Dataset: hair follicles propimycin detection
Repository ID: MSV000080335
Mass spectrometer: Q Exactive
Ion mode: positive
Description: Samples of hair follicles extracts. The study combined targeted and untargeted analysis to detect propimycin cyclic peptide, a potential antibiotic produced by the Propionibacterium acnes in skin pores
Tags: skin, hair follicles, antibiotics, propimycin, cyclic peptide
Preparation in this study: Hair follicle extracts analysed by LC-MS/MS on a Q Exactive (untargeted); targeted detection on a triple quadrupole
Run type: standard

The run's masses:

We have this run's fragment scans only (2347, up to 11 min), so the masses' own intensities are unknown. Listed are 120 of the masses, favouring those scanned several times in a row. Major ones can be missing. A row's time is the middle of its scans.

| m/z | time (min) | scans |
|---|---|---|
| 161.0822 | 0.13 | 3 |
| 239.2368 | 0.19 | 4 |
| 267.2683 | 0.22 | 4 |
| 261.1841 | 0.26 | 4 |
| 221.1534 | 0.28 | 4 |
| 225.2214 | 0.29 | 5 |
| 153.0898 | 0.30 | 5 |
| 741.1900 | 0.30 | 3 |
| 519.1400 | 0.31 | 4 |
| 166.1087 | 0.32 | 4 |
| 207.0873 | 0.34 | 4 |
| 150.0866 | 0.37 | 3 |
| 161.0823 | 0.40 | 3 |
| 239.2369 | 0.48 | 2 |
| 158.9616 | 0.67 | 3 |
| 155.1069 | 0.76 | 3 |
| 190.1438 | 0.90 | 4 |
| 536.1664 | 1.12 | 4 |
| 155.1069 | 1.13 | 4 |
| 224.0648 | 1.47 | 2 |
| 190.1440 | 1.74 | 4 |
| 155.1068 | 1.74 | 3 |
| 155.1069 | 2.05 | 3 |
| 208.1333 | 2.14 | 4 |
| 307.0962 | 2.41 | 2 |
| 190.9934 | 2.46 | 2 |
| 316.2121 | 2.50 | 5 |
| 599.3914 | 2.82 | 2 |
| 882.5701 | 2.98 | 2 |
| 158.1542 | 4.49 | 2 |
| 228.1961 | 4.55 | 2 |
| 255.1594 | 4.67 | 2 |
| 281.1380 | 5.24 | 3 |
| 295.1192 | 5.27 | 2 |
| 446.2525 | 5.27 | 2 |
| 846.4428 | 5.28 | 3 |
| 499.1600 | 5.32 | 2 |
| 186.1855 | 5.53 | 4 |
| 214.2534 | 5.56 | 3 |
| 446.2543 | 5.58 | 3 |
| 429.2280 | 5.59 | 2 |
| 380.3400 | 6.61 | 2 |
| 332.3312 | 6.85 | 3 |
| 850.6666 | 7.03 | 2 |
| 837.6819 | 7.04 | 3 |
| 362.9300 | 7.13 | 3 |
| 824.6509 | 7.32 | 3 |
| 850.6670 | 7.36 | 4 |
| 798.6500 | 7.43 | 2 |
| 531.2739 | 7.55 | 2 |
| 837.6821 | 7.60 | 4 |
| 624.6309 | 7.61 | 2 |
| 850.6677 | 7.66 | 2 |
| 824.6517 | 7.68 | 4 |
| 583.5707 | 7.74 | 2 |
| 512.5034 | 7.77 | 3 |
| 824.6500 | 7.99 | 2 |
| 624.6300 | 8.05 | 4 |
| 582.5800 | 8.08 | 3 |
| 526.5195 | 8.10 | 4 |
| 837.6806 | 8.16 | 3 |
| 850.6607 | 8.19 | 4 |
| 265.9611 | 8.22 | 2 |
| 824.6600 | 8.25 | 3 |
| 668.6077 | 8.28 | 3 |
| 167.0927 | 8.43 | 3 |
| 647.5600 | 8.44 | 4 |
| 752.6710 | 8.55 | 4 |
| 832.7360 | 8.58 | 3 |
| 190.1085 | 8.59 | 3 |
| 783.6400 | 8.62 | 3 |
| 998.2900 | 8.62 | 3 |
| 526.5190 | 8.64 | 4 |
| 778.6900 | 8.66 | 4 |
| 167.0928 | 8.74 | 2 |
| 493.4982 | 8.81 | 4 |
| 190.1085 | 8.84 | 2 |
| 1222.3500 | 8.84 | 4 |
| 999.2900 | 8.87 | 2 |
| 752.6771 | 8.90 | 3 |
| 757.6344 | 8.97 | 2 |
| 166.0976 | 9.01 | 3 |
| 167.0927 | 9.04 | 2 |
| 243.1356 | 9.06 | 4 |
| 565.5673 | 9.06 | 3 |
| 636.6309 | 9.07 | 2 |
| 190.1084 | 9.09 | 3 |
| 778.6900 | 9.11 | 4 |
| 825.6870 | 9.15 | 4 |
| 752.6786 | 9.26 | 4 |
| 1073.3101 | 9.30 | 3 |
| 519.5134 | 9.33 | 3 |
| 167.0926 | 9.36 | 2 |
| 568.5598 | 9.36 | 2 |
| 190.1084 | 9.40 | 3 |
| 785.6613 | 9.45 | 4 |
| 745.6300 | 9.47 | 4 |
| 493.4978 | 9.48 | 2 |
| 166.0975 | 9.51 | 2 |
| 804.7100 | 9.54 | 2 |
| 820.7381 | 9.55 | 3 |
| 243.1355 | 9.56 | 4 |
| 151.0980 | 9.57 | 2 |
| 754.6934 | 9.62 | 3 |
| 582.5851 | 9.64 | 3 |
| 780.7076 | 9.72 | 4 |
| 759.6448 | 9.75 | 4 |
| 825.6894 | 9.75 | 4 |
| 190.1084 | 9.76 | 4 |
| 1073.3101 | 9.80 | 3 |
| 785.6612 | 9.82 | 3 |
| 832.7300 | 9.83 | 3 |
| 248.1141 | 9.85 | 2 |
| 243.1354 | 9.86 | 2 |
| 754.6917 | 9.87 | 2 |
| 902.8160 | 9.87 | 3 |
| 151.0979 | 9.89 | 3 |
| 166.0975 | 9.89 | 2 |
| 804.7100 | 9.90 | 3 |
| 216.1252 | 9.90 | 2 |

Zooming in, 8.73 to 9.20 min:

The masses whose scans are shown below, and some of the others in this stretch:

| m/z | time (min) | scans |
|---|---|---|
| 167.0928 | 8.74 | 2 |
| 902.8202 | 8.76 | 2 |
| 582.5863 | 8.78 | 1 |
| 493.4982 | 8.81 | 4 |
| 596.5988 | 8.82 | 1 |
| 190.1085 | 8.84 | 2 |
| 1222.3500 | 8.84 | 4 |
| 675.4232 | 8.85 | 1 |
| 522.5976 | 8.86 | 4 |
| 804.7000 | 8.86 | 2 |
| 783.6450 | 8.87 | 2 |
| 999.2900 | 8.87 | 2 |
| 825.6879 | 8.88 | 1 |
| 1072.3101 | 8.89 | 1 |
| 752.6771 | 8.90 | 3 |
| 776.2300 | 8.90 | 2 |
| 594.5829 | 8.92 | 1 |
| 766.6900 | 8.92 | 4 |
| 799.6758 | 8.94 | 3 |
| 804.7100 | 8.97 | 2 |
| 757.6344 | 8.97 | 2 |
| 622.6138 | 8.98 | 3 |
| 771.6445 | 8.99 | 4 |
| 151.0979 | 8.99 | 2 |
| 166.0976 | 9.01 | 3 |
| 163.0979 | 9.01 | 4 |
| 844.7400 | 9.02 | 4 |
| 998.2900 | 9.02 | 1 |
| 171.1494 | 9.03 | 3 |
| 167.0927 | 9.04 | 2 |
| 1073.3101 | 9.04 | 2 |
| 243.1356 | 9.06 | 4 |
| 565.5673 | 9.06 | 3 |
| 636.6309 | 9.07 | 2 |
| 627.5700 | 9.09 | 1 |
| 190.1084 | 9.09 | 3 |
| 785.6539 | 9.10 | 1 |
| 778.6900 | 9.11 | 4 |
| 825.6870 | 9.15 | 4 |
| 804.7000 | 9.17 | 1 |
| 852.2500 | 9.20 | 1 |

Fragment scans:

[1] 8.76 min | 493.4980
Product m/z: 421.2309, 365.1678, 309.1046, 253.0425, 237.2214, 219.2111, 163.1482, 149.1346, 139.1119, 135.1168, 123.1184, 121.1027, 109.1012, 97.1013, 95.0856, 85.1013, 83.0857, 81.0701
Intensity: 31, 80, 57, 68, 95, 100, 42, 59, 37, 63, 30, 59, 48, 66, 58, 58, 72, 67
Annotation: Best ion formula, uncertain: C33H65O2+.
Fragment ions: 81.0701: C6H9+; 83.0857: C6H11+; 85.1013: C6H13+; 95.0856: C7H11+; 97.1013: C7H13+; 109.1012: C8H13+; 135.1168: C10H15+; 139.1119: C9H15O+; 163.1482: C12H19+; 219.2111: C16H27+; 237.2214: C16H29O+
Structure candidates for C33H64O2 [M+H]+, most likely first: heptadecyl (Z)-hexadec-9-enoate, CCCCCCC=CCCCCCCCC(=O)OCCCCCCCCCCCCCCCCC: 17%; none of these: 83%

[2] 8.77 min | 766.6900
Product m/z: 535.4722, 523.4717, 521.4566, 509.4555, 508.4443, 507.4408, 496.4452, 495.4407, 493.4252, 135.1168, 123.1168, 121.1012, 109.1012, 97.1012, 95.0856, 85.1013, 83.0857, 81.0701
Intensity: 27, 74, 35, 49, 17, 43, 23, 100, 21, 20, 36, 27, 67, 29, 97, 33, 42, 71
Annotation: [M+NH4]+ of TG 44:1, C47H88O6 (rule-based lipid annotation).
Fragment ions: 81.0701: C6H9+; 83.0857: C6H11+; 85.1013: C6H13+; 95.0856: C7H11+; 97.1012: C7H13+; 109.1012: C8H13+; 121.1012: C9H13+; 123.1168: C9H15+; 135.1168: C10H15+; 493.4252: C31H57O4+; 495.4407: C31H59O4+; 507.4408: C32H59O4+; 509.4555: C32H61O4+; 521.4566: C33H61O4+; 523.4717: C33H63O4+; 535.4722: C34H63O4+

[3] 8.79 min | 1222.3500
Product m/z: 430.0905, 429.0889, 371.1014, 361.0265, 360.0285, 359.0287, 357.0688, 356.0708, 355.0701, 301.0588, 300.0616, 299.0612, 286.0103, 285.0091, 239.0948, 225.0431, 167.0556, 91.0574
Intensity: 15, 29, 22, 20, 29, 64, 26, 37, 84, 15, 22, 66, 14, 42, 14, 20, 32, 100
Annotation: Reads as siloxane background ion.

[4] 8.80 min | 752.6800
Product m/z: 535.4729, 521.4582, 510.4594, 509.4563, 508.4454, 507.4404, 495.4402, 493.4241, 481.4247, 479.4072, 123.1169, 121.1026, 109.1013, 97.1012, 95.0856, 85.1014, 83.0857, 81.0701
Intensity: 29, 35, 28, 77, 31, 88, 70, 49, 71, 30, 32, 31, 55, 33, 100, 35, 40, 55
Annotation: Level 3: TG 43:1 | C46H86O6 | [M+NH4]+.
Fragment ions: 81.0701: C6H9+; 83.0857: C6H11+; 85.1014: C6H13+; 95.0856: C7H11+; 97.1012: C7H13+; 109.1013: C8H13+; 121.1026: C9H13+; 123.1169: C9H15+; 479.4072: C30H55O4+; 481.4247: C30H57O4+; 493.4241: C31H57O4+; 495.4402: C31H59O4+; 507.4404: C32H59O4+; 509.4563: C32H61O4+; 521.4582: C33H61O4+; 535.4729: C34H63O4+

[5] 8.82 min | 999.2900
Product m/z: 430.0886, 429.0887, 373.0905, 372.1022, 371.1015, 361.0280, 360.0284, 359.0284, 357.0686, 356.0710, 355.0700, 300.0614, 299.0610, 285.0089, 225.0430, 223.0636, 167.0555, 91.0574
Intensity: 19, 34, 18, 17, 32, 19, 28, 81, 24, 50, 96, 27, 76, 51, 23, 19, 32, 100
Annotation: Reads as siloxane background ion.

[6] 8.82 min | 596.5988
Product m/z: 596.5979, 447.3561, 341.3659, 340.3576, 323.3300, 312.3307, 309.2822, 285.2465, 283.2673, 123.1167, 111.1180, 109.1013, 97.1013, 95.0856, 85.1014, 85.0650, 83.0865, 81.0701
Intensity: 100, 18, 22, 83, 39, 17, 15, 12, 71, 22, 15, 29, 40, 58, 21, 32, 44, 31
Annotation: Small ions: 123.1167 C9H15+, 111.1180 C8H15+, 109.1013 C8H13+, 97.1013 C7H13+, 95.0856 C7H11+, 85.1014 C6H13+, 83.0865 C6H11+, 81.0701 C6H9+.

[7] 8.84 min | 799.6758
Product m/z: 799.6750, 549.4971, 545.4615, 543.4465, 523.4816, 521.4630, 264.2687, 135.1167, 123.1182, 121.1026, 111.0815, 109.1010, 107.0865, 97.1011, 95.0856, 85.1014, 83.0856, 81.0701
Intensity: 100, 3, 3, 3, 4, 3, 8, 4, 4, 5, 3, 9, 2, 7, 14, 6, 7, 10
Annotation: Small ions: 135.1167 C10H15+, 123.1182 C9H15+, 121.1026 C9H13+, 111.0815 C7H11O+, 109.1010 C8H13+, 107.0865 C8H11+, 97.1011 C7H13+, 95.0856 C7H11+, 85.1014 C6H13+, 83.0856 C6H11+, 81.0701 C6H9+.

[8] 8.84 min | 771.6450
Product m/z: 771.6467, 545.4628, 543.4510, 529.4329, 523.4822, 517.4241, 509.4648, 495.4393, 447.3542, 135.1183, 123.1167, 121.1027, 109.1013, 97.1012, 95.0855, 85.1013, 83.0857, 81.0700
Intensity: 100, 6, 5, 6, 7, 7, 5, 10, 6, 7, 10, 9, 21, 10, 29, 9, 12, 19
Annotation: Likely formula C47H88O6 ([M+Na]+, ion C47H88NaO6+). Class: Glycerolipids. A better scan would help confirm this.
Fragment ions: 81.0700: C6H9+; 83.0857: C6H11+; 85.1013: C6H13+; 95.0855: C7H11+; 97.1012: C7H13+; 109.1013: C8H13+; 123.1167: C9H15+; 523.4822: C35H64NaO+; 771.6467: C47H88NaO6+ (precursor)

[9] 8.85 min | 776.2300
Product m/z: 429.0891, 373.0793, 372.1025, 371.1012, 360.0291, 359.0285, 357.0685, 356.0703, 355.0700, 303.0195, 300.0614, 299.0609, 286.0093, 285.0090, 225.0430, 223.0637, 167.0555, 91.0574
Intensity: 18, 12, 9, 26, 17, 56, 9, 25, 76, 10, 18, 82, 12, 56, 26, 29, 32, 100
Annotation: Reads as siloxane background ion.

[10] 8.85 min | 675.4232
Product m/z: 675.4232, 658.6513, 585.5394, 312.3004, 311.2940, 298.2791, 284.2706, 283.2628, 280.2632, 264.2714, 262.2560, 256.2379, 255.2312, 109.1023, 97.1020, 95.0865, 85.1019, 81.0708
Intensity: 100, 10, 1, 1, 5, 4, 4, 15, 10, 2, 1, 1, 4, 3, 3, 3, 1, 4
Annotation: Best ion formula, uncertain: C40H60NaO7+. This ion alone may not settle the call.
Fragment ions: 81.0708: C6H9+; 85.1019: C6H13+; 95.0865: C7H11+; 97.1020: C7H13+; 109.1023: C8H13+; 255.2312: C16H31O2+; 283.2628: C18H35O2+; 311.2940: C20H39O2+; 675.4232: C40H60NaO7+ (precursor)

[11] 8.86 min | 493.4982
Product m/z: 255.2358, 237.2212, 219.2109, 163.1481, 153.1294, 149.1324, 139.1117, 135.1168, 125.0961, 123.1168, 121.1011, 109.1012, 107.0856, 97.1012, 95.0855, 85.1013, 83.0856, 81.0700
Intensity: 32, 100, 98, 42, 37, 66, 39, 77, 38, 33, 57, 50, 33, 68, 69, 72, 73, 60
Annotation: Best ion formula, uncertain: C33H65O2+.
Fragment ions: 81.0700: C6H9+; 83.0856: C6H11+; 85.1013: C6H13+; 95.0855: C7H11+; 97.1012: C7H13+; 107.0856: C8H11+; 109.1012: C8H13+; 121.1011: C9H13+; 123.1168: C9H15+; 125.0961: C8H13O+; 135.1168: C10H15+; 139.1117: C9H15O+; 149.1324: C11H17+; 163.1481: C12H19+; 219.2109: C16H27+; 237.2212: C16H29O+
Structure candidates for C33H64O2 [M+H]+, most likely first: heptadecyl (Z)-hexadec-9-enoate, CCCCCCC=CCCCCCCCC(=O)OCCCCCCCCCCCCCCCCC: 17%; none of these: 83%

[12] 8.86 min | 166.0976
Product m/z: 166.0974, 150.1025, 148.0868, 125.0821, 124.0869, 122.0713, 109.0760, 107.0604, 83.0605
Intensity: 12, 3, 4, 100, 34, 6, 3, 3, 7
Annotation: Likely formula C8H11N3O ([M+H]+, ion C8H12N3O+). A better scan would help confirm this.
Fragment ions: 83.0605: C4H7N2+ (loss of C4H5NO); 122.0713: C6H8N3+ (loss of C2H4O); 124.0869: C6H10N3+ (loss of C2H2O); 166.0974: C8H12N3O+ (precursor)
Structure candidates for C8H11N3O [M+H]+, most likely first: N-(2,5-dimethylpyrimidin-4-yl)acetamide, CC(=O)Nc1nc(C)ncc1C (in silico): 8%; CC(=O)Nc1cnc(C)nc1C (in silico): 4%; CC(=O)Nc1nc(C)cnc1C (in silico): 3%; none of these: 85%

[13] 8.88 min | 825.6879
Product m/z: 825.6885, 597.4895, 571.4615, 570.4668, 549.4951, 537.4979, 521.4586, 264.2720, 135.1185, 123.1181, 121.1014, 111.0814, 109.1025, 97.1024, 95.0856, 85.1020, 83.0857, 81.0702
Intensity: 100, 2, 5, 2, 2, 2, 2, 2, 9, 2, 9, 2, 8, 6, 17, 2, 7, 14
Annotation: Best ion formula, uncertain: C51H94NaO6+. Class: Glycerolipids.
Fragment ions: 81.0702: C6H9+; 83.0857: C6H11+; 85.1020: C6H13+; 95.0856: C7H11+; 97.1024: C7H13+; 109.1025: C8H13+; 111.0814: C7H11O+; 121.1014: C9H13+; 123.1181: C9H15+; 537.4979: C36H66NaO+; 597.4895: C37H66NaO4+; 825.6885: C51H94NaO6+ (precursor)

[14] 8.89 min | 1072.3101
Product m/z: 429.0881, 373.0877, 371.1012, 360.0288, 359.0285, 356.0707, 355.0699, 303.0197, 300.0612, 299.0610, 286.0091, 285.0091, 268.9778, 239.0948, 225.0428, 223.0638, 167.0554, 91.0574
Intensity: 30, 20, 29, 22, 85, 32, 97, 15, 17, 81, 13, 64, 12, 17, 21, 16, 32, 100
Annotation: Reads as siloxane background ion.

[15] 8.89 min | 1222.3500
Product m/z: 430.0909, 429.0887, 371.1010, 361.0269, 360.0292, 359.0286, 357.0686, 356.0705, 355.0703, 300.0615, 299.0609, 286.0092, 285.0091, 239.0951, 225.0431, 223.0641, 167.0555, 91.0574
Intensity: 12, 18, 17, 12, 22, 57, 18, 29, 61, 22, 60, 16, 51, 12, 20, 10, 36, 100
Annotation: Reads as siloxane background ion.

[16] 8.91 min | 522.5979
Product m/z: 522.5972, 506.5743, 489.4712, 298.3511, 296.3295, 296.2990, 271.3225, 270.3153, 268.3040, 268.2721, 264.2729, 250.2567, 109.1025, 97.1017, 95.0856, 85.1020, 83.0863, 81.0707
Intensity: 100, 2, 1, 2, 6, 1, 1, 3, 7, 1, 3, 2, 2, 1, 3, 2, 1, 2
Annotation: Ion formula C36H76N+; adduct and structure open.

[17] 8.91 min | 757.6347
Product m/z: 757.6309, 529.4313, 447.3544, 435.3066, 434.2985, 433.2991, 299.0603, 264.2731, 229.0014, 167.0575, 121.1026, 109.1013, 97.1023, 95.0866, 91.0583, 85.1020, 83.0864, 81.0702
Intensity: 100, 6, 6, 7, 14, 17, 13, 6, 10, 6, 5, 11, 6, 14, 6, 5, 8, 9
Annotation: Comes out with scan 4, and the two masses fit one molecule, C46H86O6, as [M+NH4]+ there and [M+Na]+ here. So this ion is probably C46H86NaO6+.
Fragment ions: 81.0702: C6H9+; 83.0864: C6H11+; 85.1020: C6H13+; 95.0866: C7H11+; 97.1023: C7H13+; 109.1013: C8H13+; 121.1026: C9H13+; 435.3066: C24H44NaO5+; 757.6309: C46H86NaO6+ (precursor)

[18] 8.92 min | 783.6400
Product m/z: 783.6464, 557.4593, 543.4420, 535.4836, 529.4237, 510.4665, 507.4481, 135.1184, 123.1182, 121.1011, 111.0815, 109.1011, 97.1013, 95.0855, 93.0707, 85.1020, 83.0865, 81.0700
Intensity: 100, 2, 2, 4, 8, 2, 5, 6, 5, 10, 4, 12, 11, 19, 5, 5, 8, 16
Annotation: Best ion formula, uncertain: C48H88NaO6+.
Fragment ions: 81.0700: C6H9+; 83.0865: C6H11+; 85.1020: C6H13+; 93.0707: C7H9+; 95.0855: C7H11+; 97.1013: C7H13+; 109.1011: C8H13+; 111.0815: C7H11O+; 121.1011: C9H13+; 123.1182: C9H15+; 535.4836: C36H64NaO+; 557.4593: C36H61O4+; 783.6464: C48H88NaO6+ (precursor)

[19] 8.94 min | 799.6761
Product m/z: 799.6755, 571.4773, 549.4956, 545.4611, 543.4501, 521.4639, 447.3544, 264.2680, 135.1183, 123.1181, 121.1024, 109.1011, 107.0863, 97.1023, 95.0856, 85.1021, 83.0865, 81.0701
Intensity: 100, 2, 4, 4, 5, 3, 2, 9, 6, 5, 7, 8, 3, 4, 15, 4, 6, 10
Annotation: Small ions: 135.1183 C10H15+, 123.1181 C9H15+, 121.1024 C9H13+, 109.1011 C8H13+, 107.0863 C8H11+, 97.1023 C7H13+, 95.0856 C7H11+, 85.1021 C6H13+, 83.0865 C6H11+, 81.0701 C6H9+.

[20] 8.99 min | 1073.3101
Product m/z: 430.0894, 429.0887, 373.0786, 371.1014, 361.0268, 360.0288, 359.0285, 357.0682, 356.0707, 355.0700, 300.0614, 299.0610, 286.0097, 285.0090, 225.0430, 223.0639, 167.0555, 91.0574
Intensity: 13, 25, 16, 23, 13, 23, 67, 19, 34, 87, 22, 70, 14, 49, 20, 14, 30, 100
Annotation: Reads as siloxane background ion.

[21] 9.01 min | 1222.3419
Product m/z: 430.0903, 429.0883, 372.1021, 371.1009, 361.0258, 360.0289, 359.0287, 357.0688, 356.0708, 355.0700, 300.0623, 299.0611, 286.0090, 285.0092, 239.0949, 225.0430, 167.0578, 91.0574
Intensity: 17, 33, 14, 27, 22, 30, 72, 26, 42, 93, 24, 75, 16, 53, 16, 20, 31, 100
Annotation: Reads as siloxane background ion.

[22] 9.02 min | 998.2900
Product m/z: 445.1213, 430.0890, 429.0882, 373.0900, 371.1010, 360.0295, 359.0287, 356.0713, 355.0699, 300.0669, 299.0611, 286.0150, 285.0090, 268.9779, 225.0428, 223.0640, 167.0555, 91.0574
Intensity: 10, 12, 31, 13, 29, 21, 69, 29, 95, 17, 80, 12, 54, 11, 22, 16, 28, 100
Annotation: Reads as siloxane background ion.

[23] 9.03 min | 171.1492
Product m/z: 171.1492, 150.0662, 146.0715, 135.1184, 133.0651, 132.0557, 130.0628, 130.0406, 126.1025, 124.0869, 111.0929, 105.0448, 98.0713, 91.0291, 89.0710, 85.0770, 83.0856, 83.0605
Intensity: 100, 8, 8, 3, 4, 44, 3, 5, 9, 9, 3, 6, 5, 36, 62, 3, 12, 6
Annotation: Likely formula C9H18N2O ([M+H]+, ion C9H19N2O+).

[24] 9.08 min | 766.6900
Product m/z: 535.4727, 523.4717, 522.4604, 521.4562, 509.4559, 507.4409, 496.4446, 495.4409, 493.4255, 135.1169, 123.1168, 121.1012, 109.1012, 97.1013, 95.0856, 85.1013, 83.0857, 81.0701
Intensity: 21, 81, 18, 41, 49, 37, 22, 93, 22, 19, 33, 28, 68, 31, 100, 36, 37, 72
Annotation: triacylglycerol; TG 44:1; C47H88O6; [M+NH4]+. Only the total of carbons and double bonds is known.
Fragment ions: 81.0701: C6H9+; 83.0857: C6H11+; 85.1013: C6H13+; 95.0856: C7H11+; 97.1013: C7H13+; 109.1012: C8H13+; 121.1012: C9H13+; 123.1168: C9H15+; 135.1169: C10H15+; 493.4255: C31H57O4+; 495.4409: C31H59O4+; 507.4409: C32H59O4+; 509.4559: C32H61O4+; 521.4562: C33H61O4+; 523.4717: C33H63O4+; 535.4727: C34H63O4+

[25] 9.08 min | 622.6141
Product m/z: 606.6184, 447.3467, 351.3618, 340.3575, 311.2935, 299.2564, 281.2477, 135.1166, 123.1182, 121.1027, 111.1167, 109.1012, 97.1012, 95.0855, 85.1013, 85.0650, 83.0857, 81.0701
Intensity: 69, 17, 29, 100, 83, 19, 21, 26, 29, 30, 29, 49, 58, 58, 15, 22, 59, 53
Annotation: Best ion formula, uncertain: C40H80NO3+.
Fragment ions: 81.0701: C6H9+; 83.0857: C6H11+; 85.0650: C5H9O+; 85.1013: C6H13+; 95.0855: C7H11+; 97.1012: C7H13+; 109.1012: C8H13+; 111.1167: C8H15+; 121.1027: C9H13+; 123.1182: C9H15+; 135.1166: C10H15+; 281.2477: C18H33O2+; 299.2564: C18H35O3+; 311.2935: C20H39O2+; 340.3575: C22H46NO+; 351.3618: C24H47O+

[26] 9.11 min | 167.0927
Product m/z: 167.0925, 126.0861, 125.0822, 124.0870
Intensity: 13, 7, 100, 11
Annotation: Likely formula C7H10N4O ([M+H]+, ion C7H11N4O+). Class: Organonitrogen compounds.
Fragment ions: 124.0870: C6H10N3+ (loss of HNCO); 125.0822: C5H9N4+ (loss of C2H2O); 167.0925: C7H11N4O+ (precursor)
Structure candidates for C7H10N4O [M+H]+, most likely first: CC(=O)Nc1nc(C)nc(C)n1 (in silico): 6%; CC(=O)Nc1nnc(C)c(C)n1 (in silico): 5%; N-[6-(methylamino)pyrimidin-4-yl]acetamide, CNc1cc(NC(C)=O)ncn1: 4%; none of these: 85%

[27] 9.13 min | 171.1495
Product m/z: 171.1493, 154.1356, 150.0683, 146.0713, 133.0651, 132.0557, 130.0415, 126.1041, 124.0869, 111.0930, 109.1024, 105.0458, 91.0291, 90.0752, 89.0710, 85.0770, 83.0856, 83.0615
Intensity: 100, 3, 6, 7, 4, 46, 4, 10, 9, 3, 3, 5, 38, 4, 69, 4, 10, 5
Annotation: Likely formula C9H18N2O ([M+H]+, ion C9H19N2O+).
Fragment ions: 83.0615: C4H7N2+ (loss of C5H12O); 83.0856: C6H11+ (loss of C3H8N2O); 85.0770: C4H9N2+ (loss of C5H10O); 89.0710: C3H9N2O+ (loss of C6H10); 109.1024: C8H13+ (loss of CH6N2O); 111.0930: C6H11N2+ (loss of C3H8O); 171.1493: C9H19N2O+ (precursor)
Structure candidates for C9H18N2O [M+H]+, most likely first: 3-Cyclohexyl-1,1-dimethylurea, CN(C)C(=O)NC1CCCCC1: 14%; none of these: 86%

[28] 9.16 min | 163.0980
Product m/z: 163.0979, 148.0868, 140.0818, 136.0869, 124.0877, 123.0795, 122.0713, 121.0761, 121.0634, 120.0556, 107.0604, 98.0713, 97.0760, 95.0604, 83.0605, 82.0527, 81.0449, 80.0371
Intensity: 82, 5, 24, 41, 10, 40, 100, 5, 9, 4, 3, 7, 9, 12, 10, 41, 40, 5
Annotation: Ion formula C8H11N4+; adduct and structure open.
Fragment ions: 81.0449: C4H5N2+ (loss of C4H6N2); 83.0605: C4H7N2+ (loss of C4H4N2); 95.0604: C5H7N2+ (loss of C3H4N2); 97.0760: C5H9N2+ (loss of C3H2N2); 98.0713: C4H8N3+ (loss of C4H3N); 120.0556: C6H6N3+ (loss of C2H5N); 121.0761: C7H9N2+ (loss of CH2N2); 122.0713: C6H8N3+ (loss of C2H3N); 124.0877: C6H10N3+ (loss of C2HN); 136.0869: C7H10N3+ (loss of HCN); 163.0979: C8H11N4+ (precursor)

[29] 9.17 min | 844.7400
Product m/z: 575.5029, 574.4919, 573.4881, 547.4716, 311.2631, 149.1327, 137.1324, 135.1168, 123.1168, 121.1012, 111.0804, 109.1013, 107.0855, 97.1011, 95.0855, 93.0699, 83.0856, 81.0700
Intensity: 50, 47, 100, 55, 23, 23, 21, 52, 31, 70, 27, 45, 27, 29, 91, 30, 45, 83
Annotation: Ion formula C53H98NO6+; adduct and structure open.
Fragment ions: 81.0700: C6H9+; 83.0856: C6H11+; 93.0699: C7H9+; 95.0855: C7H11+; 97.1011: C7H13+; 107.0855: C8H11+; 109.1013: C8H13+; 111.0804: C7H11O+; 121.1012: C9H13+; 123.1168: C9H15+; 135.1168: C10H15+; 137.1324: C10H17+; 149.1327: C11H17+; 547.4716: C35H63O4+; 573.4881: C37H65O4+; 575.5029: C37H67O4+

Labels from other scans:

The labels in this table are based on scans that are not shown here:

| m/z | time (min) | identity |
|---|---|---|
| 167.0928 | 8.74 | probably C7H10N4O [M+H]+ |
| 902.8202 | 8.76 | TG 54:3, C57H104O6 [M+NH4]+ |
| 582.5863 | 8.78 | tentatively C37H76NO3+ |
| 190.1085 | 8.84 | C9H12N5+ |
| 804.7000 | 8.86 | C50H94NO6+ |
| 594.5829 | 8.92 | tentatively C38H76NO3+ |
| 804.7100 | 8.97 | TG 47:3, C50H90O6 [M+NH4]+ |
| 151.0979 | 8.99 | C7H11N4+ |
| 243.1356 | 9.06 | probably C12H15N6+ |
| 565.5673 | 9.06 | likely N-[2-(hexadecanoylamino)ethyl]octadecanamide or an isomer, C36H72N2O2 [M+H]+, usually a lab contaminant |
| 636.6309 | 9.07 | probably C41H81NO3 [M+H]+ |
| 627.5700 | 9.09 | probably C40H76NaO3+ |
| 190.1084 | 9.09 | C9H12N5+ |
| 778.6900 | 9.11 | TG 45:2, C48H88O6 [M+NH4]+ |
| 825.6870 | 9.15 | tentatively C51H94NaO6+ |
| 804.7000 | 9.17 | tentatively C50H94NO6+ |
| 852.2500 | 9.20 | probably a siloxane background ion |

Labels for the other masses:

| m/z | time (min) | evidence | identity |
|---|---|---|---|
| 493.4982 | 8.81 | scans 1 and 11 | tentatively C33H65O2+ |
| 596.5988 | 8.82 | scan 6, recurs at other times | unassigned (perhaps background, or a peak's tail) |
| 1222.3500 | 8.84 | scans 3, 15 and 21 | probably a siloxane background ion |
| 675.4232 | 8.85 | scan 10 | tentatively C40H60NaO7+ |
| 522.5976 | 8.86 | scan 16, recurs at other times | probably C36H76N+ (perhaps background, or a peak's tail) |
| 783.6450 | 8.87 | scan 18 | tentatively C48H88NaO6+ |
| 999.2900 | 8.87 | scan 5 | probably a siloxane background ion |
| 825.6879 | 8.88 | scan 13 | tentatively C51H94NaO6+ |
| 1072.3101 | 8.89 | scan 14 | probably a siloxane background ion |
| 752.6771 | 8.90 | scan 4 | TG 43:1, C46H86O6 [M+NH4]+ |
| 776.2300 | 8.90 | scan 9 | probably a siloxane background ion |
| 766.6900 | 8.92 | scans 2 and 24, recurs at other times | TG 44:1, C47H88O6 [M+NH4]+ (perhaps background, or a peak's tail) |
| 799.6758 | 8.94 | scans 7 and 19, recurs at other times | unassigned (perhaps background, or a peak's tail) |
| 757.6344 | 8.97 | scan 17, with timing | probably [M+Na]+ of the molecule that gives 752.6771 (TG 43:1) |
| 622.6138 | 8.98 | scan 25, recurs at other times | tentatively C40H80NO3+ (perhaps background, or a peak's tail) |
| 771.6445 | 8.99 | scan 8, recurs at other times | probably C47H88O6 [M+Na]+ (perhaps background, or a peak's tail) |
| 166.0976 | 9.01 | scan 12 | probably C8H11N3O [M+H]+ |
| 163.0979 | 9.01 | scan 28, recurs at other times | C8H11N4+ (perhaps background, or a peak's tail) |
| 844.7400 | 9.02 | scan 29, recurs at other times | C53H98NO6+ (perhaps background, or a peak's tail) |
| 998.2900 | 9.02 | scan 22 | probably a siloxane background ion |
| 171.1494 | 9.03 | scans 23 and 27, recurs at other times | probably C9H18N2O [M+H]+ (perhaps background, or a peak's tail) |
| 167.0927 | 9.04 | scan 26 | probably C7H10N4O [M+H]+ |
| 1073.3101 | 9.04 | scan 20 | probably a siloxane background ion |
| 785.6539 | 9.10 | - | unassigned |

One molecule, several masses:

- At 8.90 min, 2 masses probably come from one molecule, TG 43:1 (C46H86O6): 752.6771 [M+NH4]+ and 757.6344 [M+Na]+.